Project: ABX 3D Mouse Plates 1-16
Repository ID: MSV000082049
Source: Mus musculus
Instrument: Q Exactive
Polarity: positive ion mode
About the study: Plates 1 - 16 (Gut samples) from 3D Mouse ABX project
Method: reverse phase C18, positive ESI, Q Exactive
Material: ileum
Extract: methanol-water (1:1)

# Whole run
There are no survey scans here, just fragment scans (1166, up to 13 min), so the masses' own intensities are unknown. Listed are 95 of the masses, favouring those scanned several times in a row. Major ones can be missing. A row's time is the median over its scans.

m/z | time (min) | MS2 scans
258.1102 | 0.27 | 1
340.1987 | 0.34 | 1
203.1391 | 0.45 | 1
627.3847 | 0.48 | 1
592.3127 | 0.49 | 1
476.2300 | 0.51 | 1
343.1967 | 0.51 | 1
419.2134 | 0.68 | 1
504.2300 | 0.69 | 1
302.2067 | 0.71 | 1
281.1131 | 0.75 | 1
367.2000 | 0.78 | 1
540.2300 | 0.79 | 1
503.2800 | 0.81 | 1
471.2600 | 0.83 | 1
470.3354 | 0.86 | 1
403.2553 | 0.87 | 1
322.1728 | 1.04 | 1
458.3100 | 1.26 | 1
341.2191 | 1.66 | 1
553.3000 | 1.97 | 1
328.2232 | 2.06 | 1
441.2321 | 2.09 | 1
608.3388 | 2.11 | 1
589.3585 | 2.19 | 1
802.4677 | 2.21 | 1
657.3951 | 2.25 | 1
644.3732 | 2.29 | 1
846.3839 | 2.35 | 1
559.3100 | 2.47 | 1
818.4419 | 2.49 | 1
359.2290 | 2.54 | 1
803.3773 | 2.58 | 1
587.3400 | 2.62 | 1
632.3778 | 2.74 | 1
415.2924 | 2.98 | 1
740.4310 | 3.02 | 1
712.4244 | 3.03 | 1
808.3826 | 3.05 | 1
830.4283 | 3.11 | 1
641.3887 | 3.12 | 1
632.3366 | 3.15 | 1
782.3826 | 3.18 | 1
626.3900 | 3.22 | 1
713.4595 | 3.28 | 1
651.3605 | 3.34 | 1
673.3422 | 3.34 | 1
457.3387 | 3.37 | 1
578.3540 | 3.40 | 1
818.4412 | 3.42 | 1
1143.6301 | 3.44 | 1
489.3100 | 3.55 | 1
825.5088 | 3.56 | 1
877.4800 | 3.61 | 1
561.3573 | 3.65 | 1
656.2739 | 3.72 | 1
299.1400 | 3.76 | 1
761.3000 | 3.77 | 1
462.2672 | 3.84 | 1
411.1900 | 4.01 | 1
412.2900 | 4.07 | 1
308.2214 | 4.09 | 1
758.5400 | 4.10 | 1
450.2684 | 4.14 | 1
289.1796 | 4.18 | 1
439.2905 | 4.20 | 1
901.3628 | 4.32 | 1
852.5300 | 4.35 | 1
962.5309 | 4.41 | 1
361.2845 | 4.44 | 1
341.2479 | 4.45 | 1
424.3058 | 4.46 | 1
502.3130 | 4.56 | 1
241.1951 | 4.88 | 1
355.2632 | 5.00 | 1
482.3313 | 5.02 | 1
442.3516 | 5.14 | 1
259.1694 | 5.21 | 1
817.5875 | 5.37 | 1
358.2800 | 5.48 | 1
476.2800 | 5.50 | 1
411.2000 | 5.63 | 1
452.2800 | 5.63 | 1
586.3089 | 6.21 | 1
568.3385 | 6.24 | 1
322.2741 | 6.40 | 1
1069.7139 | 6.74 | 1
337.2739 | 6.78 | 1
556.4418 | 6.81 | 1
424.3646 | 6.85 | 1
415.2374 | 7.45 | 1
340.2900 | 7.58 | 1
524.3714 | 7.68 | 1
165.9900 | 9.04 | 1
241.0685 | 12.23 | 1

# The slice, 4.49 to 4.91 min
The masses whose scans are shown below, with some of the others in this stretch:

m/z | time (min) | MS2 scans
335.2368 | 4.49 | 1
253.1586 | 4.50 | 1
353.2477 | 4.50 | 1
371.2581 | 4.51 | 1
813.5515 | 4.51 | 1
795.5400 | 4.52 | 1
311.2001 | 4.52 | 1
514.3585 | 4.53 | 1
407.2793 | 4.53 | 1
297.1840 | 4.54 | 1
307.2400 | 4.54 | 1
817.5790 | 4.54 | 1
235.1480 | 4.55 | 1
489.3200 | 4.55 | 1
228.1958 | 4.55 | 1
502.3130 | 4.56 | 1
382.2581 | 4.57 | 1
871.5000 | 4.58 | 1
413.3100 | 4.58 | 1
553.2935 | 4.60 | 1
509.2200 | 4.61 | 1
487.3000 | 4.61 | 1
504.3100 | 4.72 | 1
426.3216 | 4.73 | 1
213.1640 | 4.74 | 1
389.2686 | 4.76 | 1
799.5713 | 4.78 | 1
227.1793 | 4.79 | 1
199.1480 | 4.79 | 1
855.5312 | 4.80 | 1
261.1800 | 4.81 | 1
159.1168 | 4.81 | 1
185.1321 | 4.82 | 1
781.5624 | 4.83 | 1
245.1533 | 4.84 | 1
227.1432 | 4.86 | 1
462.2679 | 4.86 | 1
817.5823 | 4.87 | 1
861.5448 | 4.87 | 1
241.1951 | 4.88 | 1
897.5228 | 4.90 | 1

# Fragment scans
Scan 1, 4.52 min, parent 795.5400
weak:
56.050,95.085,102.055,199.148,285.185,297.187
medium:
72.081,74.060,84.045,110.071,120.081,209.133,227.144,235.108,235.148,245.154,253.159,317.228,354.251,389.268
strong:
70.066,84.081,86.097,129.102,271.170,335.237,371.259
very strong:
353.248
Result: Fragments with one fitting formula: 120.081 C8H10N+, 110.071 C5H8N3+, 86.097 C5H12N+, 84.081 C5H10N+, 84.045 C4H6NO+, 74.060 C3H8NO+, 72.081 C4H10N+, 70.066 C4H8N+. Commonly read as 120.081 (phenylalanine immonium), 86.097 (leucine or isoleucine immonium), 84.081 (lysine or pipecolate immonium), though other structures fit.

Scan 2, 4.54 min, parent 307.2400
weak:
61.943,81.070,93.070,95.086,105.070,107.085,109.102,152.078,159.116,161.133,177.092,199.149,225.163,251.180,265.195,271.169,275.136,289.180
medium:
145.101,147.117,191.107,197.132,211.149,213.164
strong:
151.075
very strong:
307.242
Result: Fragments with one fitting formula: 147.117 C11H15+, 145.101 C11H13+, 109.102 C8H13+, 107.085 C8H11+, 105.070 C8H9+, 95.086 C7H11+, 93.070 C7H9+, 81.070 C6H9+.

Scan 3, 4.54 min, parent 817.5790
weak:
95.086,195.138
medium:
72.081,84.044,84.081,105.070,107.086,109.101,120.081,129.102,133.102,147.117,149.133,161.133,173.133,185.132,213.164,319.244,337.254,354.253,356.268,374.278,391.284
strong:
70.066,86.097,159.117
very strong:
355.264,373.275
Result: Fragments with one fitting formula: 173.133 C13H17+, 161.133 C12H17+, 159.117 C12H15+, 149.133 C11H17+, 147.117 C11H15+, 133.102 C10H13+, 120.081 C8H10N+, 109.101 C8H13+, 107.086 C8H11+, 105.070 C8H9+, 86.097 C5H12N+, 84.081 C5H10N+, 84.044 C4H6NO+, 72.081 C4H10N+, 70.066 C4H8N+. Commonly read as 86.097 (leucine or isoleucine immonium), 84.081 (lysine or pipecolate immonium), 70.066 (proline immonium), though other structures fit.

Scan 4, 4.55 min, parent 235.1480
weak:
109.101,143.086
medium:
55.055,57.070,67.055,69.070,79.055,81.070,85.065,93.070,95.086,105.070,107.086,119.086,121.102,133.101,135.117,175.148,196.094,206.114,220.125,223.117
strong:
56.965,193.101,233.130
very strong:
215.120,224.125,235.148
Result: Tentative composition C18H19+. Possibly formed in the source.

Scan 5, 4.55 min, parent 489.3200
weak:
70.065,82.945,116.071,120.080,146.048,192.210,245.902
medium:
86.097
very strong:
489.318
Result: Fragments with one fitting formula: 116.071 C5H10NO2+, 86.097 C5H12N+, 70.065 C4H8N+. Commonly read as 86.097 (leucine or isoleucine immonium), 70.065 (proline immonium), though other structures fit.

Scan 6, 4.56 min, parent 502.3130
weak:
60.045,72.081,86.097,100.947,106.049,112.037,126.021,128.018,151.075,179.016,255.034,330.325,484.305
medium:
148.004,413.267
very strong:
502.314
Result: Tentative composition C27H45NNaO6+. This scan alone may not settle the call.
Ranked candidates for C27H45NO6 [M+Na]+: CCNC(=O)OC1CCC2(C)C(C1)CC(O)C1C2CC(O)C2(C)C(C(C)CCC(=O)O)CCC12, p=0.06; Ala-CA, CC(NC(=O)CCC(C)C1CCC2C3C(O)CC4CC(O)CCC4(C)C3CC(O)C12C)C(=O)O, p=0.05; CNCC(=O)OC1CCC2(C)C(C1)CC(O)C1C2CC(O)C2(C)C(C(C)CCC(=O)O)CCC12, p=0.05; CC(CCC(=O)NCCC(=O)O)C1CCC2C3C(O)CC4CC(O)CCC4(C)C3CC(O)C12C, p=0.04; other, p=0.80
Assigned peaks: m/z 502.314 C27H45NNaO6+ precursor; m/z 484.305 C27H43NNaO5+; m/z 413.267 C24H38NaO4+; m/z 151.075 C9H11O2+; m/z 112.037 C3H7NNaO2+; m/z 106.049 C3H8NO3+; m/z 86.097 C5H12N+; m/z 72.081 C4H10N+; m/z 60.045 C2H6NO+

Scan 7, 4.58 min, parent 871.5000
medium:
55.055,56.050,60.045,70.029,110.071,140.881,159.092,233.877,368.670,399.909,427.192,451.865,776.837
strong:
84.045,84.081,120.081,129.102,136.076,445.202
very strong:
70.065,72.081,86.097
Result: Fragments with one fitting formula: 159.092 C10H11N2+, 136.076 C8H10NO+, 120.081 C8H10N+, 110.071 C5H8N3+, 86.097 C5H12N+, 84.081 C5H10N+, 84.045 C4H6NO+, 72.081 C4H10N+, 70.065 C4H8N+, 70.029 C3H4NO+, 60.045 C2H6NO+, 56.050 C3H6N+, 55.055 C4H7+. Commonly read as 136.076 (tyrosine immonium), 120.081 (phenylalanine immonium), 110.071 (histidine immonium), though other structures fit.

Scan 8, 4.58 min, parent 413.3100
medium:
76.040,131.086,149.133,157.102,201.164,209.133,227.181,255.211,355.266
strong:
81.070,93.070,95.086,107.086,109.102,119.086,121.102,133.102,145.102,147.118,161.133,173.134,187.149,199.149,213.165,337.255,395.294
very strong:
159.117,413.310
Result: Fragments with one fitting formula: 161.133 C12H17+, 159.117 C12H15+, 157.102 C12H13+, 149.133 C11H17+, 145.102 C11H13+, 133.102 C10H13+, 121.102 C9H13+, 119.086 C9H11+, 109.102 C8H13+, 107.086 C8H11+, 95.086 C7H11+, 93.070 C7H9+, 81.070 C6H9+, 76.040 C2H6NO2+.

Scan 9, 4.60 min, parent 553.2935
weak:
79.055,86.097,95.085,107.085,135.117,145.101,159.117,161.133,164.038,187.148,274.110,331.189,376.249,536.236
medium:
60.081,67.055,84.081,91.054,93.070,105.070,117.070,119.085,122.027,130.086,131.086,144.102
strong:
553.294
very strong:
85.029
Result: Fragments with one fitting formula: 144.102 C7H14NO2+, 131.086 C10H11+, 130.086 C6H12NO2+, 119.085 C9H11+, 117.070 C9H9+, 105.070 C8H9+, 93.070 C7H9+, 91.054 C7H7+, 85.029 C4H5O2+, 84.081 C5H10N+, 67.055 C5H7+, 60.081 C3H10N+. Commonly read as 85.029 (the acylcarnitine marker), though other structures fit. Candidate ion formulas, none certain: C28H45N2O7S+ 0.20.

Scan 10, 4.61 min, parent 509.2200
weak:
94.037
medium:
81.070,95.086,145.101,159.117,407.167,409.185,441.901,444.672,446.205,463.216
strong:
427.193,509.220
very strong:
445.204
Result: Precursor loses CH2O2 + H2O to 445.204. Fragments with one fitting formula: 159.117 C12H15+, 145.101 C11H13+, 95.086 C7H11+, 81.070 C6H9+.

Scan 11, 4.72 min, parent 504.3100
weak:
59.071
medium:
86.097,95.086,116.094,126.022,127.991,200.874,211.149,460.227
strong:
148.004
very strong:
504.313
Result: Fragments with one fitting formula: 95.086 C7H11+, 86.097 C5H12N+. Commonly read as 86.097 (leucine or isoleucine immonium), though other structures fit.

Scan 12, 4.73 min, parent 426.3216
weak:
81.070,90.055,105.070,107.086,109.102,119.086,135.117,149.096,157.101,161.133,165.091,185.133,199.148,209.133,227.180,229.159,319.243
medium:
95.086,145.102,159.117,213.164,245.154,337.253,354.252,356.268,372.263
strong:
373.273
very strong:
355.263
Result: Tentatively Muricholic acid, CC(CCC(=O)O)C1CCC2C3C(O)C(O)C4CC(O)CCC4(C)C3CCC12C (C24H40O5, [M+NH4]+).
Ranked candidates for C24H40O5 [M+NH4]+: Muricholic acid, CC(CCC(=O)O)C1CCC2C3C(O)C(O)C4CC(O)CCC4(C)C3CCC12C, p=0.69; CC(CCC(=O)O)C1CCC2C3C(O)CC4CC(O)CCC4(C)C3C(O)CC12C, p=0.05; other, p=0.26
Assigned peaks: m/z 355.263 C24H35O2+; m/z 337.253 C24H33O+; m/z 213.164 C16H21+; m/z 199.148 C15H19+; m/z 159.117 C12H15+; m/z 145.102 C11H13+; m/z 107.086 C8H11+; m/z 95.086 C7H11+

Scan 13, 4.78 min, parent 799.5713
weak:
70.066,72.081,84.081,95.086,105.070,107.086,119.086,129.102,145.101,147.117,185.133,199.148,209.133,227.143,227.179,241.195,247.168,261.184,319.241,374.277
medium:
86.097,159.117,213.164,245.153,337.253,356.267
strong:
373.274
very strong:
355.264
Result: Tentative composition C48H79O9+. Another ion of the same compound would help confirm this.
Assigned peaks: m/z 373.274 C24H37O3+; m/z 355.264 C24H35O2+; m/z 337.253 C24H33O+; m/z 319.241 C24H31+; m/z 245.153 C16H21O2+; m/z 213.164 C16H21+; m/z 159.117 C12H15+; m/z 145.101 C11H13+

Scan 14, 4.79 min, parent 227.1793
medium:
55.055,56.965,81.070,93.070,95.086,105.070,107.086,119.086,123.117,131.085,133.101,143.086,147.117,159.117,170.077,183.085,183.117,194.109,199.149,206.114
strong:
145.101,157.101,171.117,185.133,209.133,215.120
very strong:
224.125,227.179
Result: Tentative composition C17H23+.
Assigned peaks: m/z 227.179 C17H23+ precursor; m/z 199.149 C15H19+; m/z 185.133 C14H17+; m/z 183.117 C14H15+; m/z 171.117 C13H15+; m/z 159.117 C12H15+; m/z 157.101 C12H13+; m/z 147.117 C11H15+; m/z 145.101 C11H13+; m/z 143.086 C11H11+; m/z 133.101 C10H13+; m/z 131.085 C10H11+; m/z 123.117 C9H15+; m/z 119.086 C9H11+; m/z 107.086 C8H11+; m/z 105.070 C8H9+; m/z 95.086 C7H11+; m/z 93.070 C7H9+; m/z 81.070 C6H9+; m/z 55.055 C4H7+

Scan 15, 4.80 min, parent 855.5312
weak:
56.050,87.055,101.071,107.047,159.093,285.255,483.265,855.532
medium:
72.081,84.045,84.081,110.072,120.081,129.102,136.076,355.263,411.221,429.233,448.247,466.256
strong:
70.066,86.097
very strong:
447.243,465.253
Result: Fragments with one fitting formula: 136.076 C8H10NO+, 120.081 C8H10N+, 110.072 C5H8N3+, 86.097 C5H12N+, 84.081 C5H10N+, 84.045 C4H6NO+, 72.081 C4H10N+, 70.066 C4H8N+. Commonly read as 86.097 (leucine or isoleucine immonium), 84.081 (lysine or pipecolate immonium), 70.066 (proline immonium), though other structures fit.

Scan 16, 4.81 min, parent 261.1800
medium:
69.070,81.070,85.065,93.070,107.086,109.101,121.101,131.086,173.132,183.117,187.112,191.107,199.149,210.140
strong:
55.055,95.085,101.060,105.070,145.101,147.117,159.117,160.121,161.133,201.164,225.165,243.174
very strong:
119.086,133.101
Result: Fragments with one fitting formula: 109.101 C8H13+, 101.060 C5H9O2+, 95.085 C7H11+, 85.065 C5H9O+, 81.070 C6H9+, 69.070 C5H9+, 55.055 C4H7+.

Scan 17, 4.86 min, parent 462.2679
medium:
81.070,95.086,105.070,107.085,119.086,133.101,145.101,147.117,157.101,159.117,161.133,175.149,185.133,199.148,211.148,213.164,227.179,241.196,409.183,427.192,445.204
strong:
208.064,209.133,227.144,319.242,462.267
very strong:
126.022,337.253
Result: Tentative composition C26H40NO4S+.
Assigned peaks: m/z 462.267 C26H40NO4S+ precursor; m/z 337.253 C24H33O+; m/z 319.242 C24H31+; m/z 241.196 C18H25+; m/z 227.179 C17H23+; m/z 227.144 C16H19O+; m/z 213.164 C16H21+; m/z 211.148 C16H19+; m/z 209.133 C16H17+; m/z 208.064 C7H14NO4S+; m/z 199.148 C15H19+; m/z 185.133 C14H17+; m/z 175.149 C13H19+; m/z 161.133 C12H17+; m/z 159.117 C12H15+; m/z 157.101 C12H13+; m/z 147.117 C11H15+; m/z 145.101 C11H13+; m/z 133.101 C10H13+; m/z 126.022 C2H8NO3S+; m/z 119.086 C9H11+; m/z 107.085 C8H11+; m/z 105.070 C8H9+; m/z 95.086 C7H11+; m/z 81.070 C6H9+

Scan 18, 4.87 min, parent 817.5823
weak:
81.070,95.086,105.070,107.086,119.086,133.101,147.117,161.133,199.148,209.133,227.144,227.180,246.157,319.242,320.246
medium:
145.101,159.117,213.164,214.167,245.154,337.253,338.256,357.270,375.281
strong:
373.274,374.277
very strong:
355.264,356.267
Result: Composition C48H81O10+; not identified further. Much of the strong signal is not assigned to this ion.

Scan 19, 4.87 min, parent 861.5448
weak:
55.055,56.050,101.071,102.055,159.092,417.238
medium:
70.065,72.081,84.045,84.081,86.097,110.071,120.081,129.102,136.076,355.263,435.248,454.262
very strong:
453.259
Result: Fragments with one fitting formula: 136.076 C8H10NO+, 120.081 C8H10N+, 110.071 C5H8N3+, 86.097 C5H12N+, 84.081 C5H10N+, 84.045 C4H6NO+, 72.081 C4H10N+, 70.065 C4H8N+. Commonly read as 86.097 (leucine or isoleucine immonium), though other structures fit.

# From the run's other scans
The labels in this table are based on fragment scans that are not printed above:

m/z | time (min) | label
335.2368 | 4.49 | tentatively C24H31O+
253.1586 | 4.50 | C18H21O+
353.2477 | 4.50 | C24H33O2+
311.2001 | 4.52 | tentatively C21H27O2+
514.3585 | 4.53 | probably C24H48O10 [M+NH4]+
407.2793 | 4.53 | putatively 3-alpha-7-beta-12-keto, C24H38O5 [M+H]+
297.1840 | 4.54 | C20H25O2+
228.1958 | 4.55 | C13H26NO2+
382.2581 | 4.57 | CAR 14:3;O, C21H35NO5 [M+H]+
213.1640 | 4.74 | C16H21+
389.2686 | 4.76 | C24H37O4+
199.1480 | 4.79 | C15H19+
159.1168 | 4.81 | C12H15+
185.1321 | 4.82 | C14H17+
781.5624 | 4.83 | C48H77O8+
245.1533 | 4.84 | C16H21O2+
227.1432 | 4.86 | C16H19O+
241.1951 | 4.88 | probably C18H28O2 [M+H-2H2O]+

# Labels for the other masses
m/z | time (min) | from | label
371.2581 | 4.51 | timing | probably [M+H-2H2O]+ of the molecule that gives 407.2793 (putatively 3-alpha-7-beta-12-keto)
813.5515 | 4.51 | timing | probably [2M+H]+ of the molecule that gives 407.2793 (putatively 3-alpha-7-beta-12-keto)
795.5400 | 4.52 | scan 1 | not assigned
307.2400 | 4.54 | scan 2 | not assigned
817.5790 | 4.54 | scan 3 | not assigned
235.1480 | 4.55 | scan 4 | tentatively C18H19+
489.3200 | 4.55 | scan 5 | not assigned
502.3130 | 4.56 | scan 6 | tentatively C27H45NNaO6+
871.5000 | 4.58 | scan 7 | not assigned
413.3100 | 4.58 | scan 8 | not assigned
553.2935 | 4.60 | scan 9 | not assigned
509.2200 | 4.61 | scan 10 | not assigned
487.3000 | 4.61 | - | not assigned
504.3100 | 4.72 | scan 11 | not assigned
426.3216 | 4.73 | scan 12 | tentatively Muricholic acid, C24H40O5 [M+NH4]+
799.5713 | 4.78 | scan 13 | tentatively C48H79O9+
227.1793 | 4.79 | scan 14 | tentatively C17H23+
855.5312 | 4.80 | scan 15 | not assigned
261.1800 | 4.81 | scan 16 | not assigned
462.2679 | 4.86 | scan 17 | tentatively C26H40NO4S+
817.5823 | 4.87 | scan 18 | probably C48H81O10+ (the spectrum may be mixed)
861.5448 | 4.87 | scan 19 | not assigned
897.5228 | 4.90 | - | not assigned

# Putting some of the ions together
- At 4.53 min, 3 masses probably come from one molecule, putatively 3-alpha-7-beta-12-keto (C24H38O5): 407.2793 [M+H]+, 371.2581 [M+H-2H2O]+ and 813.5515 [2M+H]+.